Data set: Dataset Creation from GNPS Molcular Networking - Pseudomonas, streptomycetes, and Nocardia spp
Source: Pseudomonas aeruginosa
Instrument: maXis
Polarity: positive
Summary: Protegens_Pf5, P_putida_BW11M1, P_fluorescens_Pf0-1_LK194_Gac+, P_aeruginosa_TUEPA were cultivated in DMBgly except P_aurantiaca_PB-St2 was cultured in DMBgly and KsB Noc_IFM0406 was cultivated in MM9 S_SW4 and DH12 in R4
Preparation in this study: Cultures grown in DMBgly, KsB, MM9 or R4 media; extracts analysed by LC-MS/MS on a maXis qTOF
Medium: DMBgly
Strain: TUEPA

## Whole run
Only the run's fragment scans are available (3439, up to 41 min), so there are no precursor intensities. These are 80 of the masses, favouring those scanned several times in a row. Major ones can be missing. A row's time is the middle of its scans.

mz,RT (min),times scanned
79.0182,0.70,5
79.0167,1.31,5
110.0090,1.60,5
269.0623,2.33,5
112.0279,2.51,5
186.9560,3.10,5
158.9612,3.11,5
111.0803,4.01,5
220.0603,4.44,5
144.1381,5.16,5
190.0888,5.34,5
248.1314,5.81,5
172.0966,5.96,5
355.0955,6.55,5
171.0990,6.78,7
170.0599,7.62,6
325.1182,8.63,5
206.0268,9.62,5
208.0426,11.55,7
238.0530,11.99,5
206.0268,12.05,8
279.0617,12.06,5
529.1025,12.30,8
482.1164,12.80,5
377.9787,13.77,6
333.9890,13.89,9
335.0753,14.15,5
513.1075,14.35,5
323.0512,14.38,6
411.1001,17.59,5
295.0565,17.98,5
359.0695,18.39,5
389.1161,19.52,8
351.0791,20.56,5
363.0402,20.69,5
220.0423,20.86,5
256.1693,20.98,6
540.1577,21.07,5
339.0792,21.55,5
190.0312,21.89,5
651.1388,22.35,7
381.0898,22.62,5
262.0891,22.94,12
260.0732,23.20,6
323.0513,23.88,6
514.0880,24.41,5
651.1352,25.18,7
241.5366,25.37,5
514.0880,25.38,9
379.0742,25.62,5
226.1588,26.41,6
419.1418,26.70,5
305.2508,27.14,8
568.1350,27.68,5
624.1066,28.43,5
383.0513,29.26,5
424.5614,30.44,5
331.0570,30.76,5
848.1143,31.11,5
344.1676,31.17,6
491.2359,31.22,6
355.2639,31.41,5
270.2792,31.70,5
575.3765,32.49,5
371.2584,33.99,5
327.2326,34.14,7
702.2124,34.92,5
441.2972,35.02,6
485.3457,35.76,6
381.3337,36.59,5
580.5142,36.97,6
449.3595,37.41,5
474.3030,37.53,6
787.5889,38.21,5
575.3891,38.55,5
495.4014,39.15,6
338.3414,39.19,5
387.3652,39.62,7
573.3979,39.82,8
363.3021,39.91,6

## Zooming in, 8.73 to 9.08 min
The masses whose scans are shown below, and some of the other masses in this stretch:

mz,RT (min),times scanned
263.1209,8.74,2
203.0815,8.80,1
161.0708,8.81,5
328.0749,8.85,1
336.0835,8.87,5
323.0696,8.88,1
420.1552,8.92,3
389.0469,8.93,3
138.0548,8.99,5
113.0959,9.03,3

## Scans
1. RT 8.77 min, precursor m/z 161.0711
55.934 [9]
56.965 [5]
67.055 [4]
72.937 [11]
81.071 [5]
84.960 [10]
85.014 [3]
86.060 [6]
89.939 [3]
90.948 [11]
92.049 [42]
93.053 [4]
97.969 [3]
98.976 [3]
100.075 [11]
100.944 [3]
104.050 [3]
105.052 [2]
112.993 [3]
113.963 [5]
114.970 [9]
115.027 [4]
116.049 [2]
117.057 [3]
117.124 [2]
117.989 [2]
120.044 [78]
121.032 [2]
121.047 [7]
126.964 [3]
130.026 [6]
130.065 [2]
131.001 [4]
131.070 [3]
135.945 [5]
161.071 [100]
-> Ion formula probably C9H9N2O+. Confidence 0.69.
Candidates for C9H8N2O [M+H]+, with the chance of each: 0.10 2-methylquinazolin-4-ol, Cc1nc(=O)c2ccccc2[nH]1; 0.90 not listed
Peak assignments: 161.071 C9H9N2O+ (precursor); 120.044 C7H6NO+ loss of C2H3N; 104.050 C7H6N+ loss of C2H3NO; 92.049 C6H6N+ loss of C3H3NO; 67.055 C5H7+ loss of C4H2N2O

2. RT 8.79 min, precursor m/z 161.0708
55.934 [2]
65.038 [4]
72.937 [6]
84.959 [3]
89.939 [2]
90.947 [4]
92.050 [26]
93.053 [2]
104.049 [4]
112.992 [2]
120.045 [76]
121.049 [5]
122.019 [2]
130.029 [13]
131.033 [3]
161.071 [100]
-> Ion formula C9H9N2O+; adduct and structure open. A better scan would help confirm this. Confidence 0.92.
Peak assignments: 161.071 C9H9N2O+ (precursor); 120.045 C7H6NO+ loss of C2H3N; 104.049 C7H6N+ loss of C2H3NO; 92.050 C6H6N+ loss of C3H3NO; 65.038 C5H5+ loss of C4H4N2O

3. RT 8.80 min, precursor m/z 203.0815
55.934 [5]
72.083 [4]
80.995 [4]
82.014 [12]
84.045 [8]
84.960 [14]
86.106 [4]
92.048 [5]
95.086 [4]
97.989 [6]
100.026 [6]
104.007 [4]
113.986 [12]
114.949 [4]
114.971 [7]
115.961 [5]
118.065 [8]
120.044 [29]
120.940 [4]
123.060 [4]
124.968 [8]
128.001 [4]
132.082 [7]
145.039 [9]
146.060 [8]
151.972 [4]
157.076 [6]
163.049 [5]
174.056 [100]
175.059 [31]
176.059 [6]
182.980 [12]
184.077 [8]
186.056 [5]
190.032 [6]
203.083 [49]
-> Ion formula probably C11H11N2O2+.

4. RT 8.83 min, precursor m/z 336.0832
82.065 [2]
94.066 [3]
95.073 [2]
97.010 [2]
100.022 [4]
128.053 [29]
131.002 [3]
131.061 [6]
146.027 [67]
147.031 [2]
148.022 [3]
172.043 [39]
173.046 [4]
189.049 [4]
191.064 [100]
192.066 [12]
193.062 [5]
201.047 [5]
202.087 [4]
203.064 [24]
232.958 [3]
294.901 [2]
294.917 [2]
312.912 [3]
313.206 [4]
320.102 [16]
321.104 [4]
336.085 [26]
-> Small ions: 131.061 C8H7N2+. Ranked ion formulas (unconfirmed): C15H18N3O2S2+, score 0.50. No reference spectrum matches.

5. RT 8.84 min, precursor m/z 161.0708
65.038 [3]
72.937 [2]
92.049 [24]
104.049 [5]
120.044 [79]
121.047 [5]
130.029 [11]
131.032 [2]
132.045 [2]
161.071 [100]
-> Ion formula C9H9N2O+; adduct and structure open. Confidence 1.00.
Peak assignments: 161.071 C9H9N2O+ (precursor); 120.044 C7H6NO+ loss of C2H3N; 104.049 C7H6N+ loss of C2H3NO; 92.049 C6H6N+ loss of C3H3NO; 65.038 C5H5+ loss of C4H4N2O

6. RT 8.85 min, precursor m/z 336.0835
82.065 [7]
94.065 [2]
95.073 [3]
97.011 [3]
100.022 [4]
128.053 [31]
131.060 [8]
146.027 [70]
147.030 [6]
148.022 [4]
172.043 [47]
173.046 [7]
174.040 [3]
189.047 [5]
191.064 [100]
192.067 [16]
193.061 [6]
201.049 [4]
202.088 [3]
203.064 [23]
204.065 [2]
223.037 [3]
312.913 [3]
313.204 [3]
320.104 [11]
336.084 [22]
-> Small ions: 131.060 C8H7N2+, 82.065 C5H8N+. Ranked ion formulas (unconfirmed): C15H18N3O2S2+, score 0.25. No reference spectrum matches.

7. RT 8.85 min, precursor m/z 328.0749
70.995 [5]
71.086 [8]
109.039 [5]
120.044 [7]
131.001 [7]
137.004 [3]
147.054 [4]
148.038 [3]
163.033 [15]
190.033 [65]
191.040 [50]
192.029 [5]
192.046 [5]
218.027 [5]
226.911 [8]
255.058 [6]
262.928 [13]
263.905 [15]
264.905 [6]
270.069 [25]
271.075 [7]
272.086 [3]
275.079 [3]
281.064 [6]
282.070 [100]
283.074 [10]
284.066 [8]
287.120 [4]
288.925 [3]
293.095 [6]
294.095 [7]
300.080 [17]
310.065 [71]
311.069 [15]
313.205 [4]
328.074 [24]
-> C16H14N3O3S+; most likely C16H13N3O3S as [M+H]+. No structure assigned. Confidence 0.83.
Candidates for C16H13N3O3S [M+H]+, with the chance of each: 0.29 CC(SCc1cc(=O)n2c([nH]c3ccccc32)c1C#N)C(=O)O; 0.71 not listed
Peak assignments: 328.074 C16H14N3O3S+ (precursor); 310.065 C16H12N3O2S+ loss of H2O; 300.080 C15H14N3O2S+ loss of CO; 282.070 C15H12N3OS+ loss of CH2O2; 270.069 C14H12N3OS+ loss of C2H2O2; 255.058 C14H11N2OS+ loss of C2H3NO2; 218.027 C11H8NO2S+; 191.040 C10H9NOS+•; 163.033 C8H7N2S+; 120.044 C7H6NO+; 70.995 C3H3S+

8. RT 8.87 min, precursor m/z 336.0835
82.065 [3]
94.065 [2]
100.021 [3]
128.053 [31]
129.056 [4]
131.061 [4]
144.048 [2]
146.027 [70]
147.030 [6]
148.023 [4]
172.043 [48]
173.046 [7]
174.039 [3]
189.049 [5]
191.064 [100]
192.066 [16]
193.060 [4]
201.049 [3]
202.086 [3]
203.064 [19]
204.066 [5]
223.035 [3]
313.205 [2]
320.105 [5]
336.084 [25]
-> Ranked ion formulas (unconfirmed): C15H18N3O2S2+, score 0.27. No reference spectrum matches.

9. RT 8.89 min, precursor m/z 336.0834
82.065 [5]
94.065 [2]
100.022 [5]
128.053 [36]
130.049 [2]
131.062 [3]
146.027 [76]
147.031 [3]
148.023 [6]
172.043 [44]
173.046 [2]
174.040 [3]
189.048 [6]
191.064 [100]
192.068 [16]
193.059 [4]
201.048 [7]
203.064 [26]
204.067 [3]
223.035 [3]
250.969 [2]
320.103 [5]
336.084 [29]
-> Ranked ion formulas (unconfirmed): C15H18N3O2S2+, score 0.46. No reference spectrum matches.

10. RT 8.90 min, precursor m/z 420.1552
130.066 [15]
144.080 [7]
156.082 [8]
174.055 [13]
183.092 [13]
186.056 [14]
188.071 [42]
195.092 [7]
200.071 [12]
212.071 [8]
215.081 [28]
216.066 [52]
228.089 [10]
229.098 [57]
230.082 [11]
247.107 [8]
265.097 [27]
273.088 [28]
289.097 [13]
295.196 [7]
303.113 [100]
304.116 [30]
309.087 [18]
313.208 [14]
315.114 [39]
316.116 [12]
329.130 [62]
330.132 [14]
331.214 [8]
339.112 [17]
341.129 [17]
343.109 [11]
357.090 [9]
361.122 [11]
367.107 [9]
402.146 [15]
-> C23H22N3O5+; most likely C23H21N3O5 as [M+H]+. No structure assigned. Confidence 0.88.
Peak assignments: 402.146 C23H20N3O4+ loss of H2O; 367.107 C23H15N2O3+ loss of 2 H2O + NH3; 343.109 C21H15N2O3+ loss of C2H7NO2; 341.129 C22H17N2O2+ loss of CH5NO3; 339.112 C22H15N2O2+; 329.130 C21H17N2O2+ loss of C2H5NO3; 315.114 C20H15N2O2+; 309.087 C17H13N2O4+; 303.113 C19H15N2O2+; 289.097 C18H13N2O2+; 273.088 C14H13N2O4+; 265.097 C16H13N2O2+; 247.107 C13H15N2O3+; 230.082 C13H12NO3+; 229.098 C13H13N2O2+; 228.089 C13H12N2O2+•; 216.066 C12H10NO3+; 215.081 C12H11N2O2+; 212.071 C13H10NO2+; 200.071 C12H10NO2+; 195.092 C13H11N2+; 188.071 C11H10NO2+; 186.056 C11H8NO2+; 183.092 C12H11N2+; 174.055 C10H8NO2+; 144.080 C10H10N+

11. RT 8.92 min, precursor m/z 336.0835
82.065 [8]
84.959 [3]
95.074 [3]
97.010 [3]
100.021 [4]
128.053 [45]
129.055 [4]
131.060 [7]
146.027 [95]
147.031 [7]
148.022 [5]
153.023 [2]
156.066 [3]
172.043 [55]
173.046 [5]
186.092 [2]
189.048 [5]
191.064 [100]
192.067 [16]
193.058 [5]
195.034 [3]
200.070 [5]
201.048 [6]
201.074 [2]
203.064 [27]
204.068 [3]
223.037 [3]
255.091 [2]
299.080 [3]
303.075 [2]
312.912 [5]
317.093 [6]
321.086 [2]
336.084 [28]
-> Small ions: 131.060 C8H7N2+, 82.065 C5H8N+. Ranked ion formulas (unconfirmed): C15H18N3O2S2+, score 0.38. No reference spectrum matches.

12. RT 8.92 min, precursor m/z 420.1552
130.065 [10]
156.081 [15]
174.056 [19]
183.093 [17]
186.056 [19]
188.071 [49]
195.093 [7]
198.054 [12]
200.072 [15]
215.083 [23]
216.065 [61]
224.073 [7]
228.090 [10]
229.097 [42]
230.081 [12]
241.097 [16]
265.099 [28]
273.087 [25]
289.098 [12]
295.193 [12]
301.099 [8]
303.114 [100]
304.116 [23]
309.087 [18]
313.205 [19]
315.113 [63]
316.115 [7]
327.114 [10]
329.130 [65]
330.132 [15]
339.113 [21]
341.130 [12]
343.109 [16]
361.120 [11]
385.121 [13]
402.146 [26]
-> C23H22N3O5+; most likely C23H21N3O5 as [M+H]+. No structure assigned. Confidence 0.87.
Peak assignments: 402.146 C23H20N3O4+ loss of H2O; 343.109 C21H15N2O3+ loss of C2H7NO2; 341.130 C22H17N2O2+ loss of CH5NO3; 339.113 C22H15N2O2+; 329.130 C21H17N2O2+ loss of C2H5NO3; 327.114 C21H15N2O2+ loss of C2H7NO3; 315.113 C20H15N2O2+; 309.087 C17H13N2O4+; 303.114 C19H15N2O2+; 301.099 C19H13N2O2+; 289.098 C18H13N2O2+; 273.087 C14H13N2O4+; 241.097 C14H13N2O2+; 230.081 C13H12NO3+; 229.097 C13H13N2O2+; 228.090 C13H12N2O2+•; 216.065 C12H10NO3+; 200.072 C12H10NO2+; 198.054 C12H8NO2+; 195.093 C13H11N2+; 188.071 C11H10NO2+; 183.093 C12H11N2+; 174.056 C10H8NO2+; 156.081 C11H10N+; 130.065 C9H8N+

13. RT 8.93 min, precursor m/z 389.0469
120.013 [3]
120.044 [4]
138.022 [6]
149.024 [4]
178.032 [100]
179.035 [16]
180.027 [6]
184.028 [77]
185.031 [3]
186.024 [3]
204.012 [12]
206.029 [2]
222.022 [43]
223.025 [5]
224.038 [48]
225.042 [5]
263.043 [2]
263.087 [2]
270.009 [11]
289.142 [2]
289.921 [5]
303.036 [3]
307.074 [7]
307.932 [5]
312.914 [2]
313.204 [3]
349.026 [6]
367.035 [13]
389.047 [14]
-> Ranked ion formulas (unconfirmed): C10H15N4NaO9P+, score 0.28. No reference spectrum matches.

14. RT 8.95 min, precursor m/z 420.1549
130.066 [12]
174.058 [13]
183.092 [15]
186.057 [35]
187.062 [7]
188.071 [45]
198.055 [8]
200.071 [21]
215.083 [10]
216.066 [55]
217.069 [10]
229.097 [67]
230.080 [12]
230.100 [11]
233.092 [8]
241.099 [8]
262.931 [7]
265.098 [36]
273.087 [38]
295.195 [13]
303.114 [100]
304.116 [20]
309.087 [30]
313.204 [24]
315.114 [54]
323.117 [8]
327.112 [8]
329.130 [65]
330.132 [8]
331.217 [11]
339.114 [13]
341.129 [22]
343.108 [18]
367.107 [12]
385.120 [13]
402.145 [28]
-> C23H22N3O5+; most likely C23H21N3O5 as [M+H]+. No structure assigned. Confidence 0.87.
Peak assignments: 402.145 C23H20N3O4+ loss of H2O; 385.120 C23H17N2O4+ loss of H2O + NH3; 367.107 C23H15N2O3+ loss of 2 H2O + NH3; 343.108 C21H15N2O3+ loss of C2H7NO2; 341.129 C22H17N2O2+ loss of CH5NO3; 339.114 C22H15N2O2+; 329.130 C21H17N2O2+ loss of C2H5NO3; 327.112 C21H15N2O2+ loss of C2H7NO3; 323.117 C22H15N2O+; 315.114 C20H15N2O2+; 309.087 C17H13N2O4+; 303.114 C19H15N2O2+; 273.087 C14H13N2O4+; 265.098 C16H13N2O2+; 233.092 C12H13N2O3+; 229.097 C13H13N2O2+; 216.066 C12H10NO3+; 200.071 C12H10NO2+; 198.055 C12H8NO2+; 188.071 C11H10NO2+; 183.092 C12H11N2+; 130.066 C9H8N+

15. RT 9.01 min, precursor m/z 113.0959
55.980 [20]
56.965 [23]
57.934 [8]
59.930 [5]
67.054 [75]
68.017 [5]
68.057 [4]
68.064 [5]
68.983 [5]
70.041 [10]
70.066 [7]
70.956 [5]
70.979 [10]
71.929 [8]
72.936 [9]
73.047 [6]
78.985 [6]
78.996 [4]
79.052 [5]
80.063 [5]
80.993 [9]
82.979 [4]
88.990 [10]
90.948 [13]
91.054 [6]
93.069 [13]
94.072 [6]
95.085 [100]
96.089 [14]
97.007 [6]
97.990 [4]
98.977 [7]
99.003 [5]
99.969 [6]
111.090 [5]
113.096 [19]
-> Ion formula C7H13O+; adduct and structure open. A better scan would help confirm this. Confidence 0.97.
Candidates for C7H12O [M+H]+, with the chance of each: 0.41 2-methylcyclohexanone, CC1CCCCC1=O; 0.05 3-Cyclohexene-1-methanol, (R)-, OCC1CC=CCC1; 0.04 6,6-dimethyl-2,3-dihydropyran, CC1(C)C=CCCO1; 0.50 not listed
Peak assignments: 113.096 C7H13O+ (precursor); 95.085 C7H11+ loss of H2O; 67.054 C5H7+ loss of C2H6O

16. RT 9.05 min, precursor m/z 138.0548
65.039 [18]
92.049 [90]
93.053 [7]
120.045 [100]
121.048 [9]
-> Ion formula C7H8NO2+; adduct and structure open. Confidence 1.00. Likely class: Benzene and substituted derivatives.
Peak assignments: 120.045 C7H6NO+ loss of H2O; 92.049 C6H6N+ loss of CH2O2; 65.039 C5H5+ loss of C2H3NO2

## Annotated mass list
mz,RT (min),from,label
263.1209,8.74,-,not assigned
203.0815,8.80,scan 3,tentatively C11H11N2O2+
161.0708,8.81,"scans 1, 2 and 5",tentatively C9H9N2O+
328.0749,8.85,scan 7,probably C16H13N3O3S [M+H]+
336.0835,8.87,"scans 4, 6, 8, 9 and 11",not assigned
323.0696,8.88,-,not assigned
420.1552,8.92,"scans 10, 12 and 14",probably C23H21N3O5 [M+H]+
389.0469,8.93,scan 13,not assigned
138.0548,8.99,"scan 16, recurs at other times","C7H8NO2+ (perhaps background, or a peak's tail)"
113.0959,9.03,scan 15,probably C7H13O+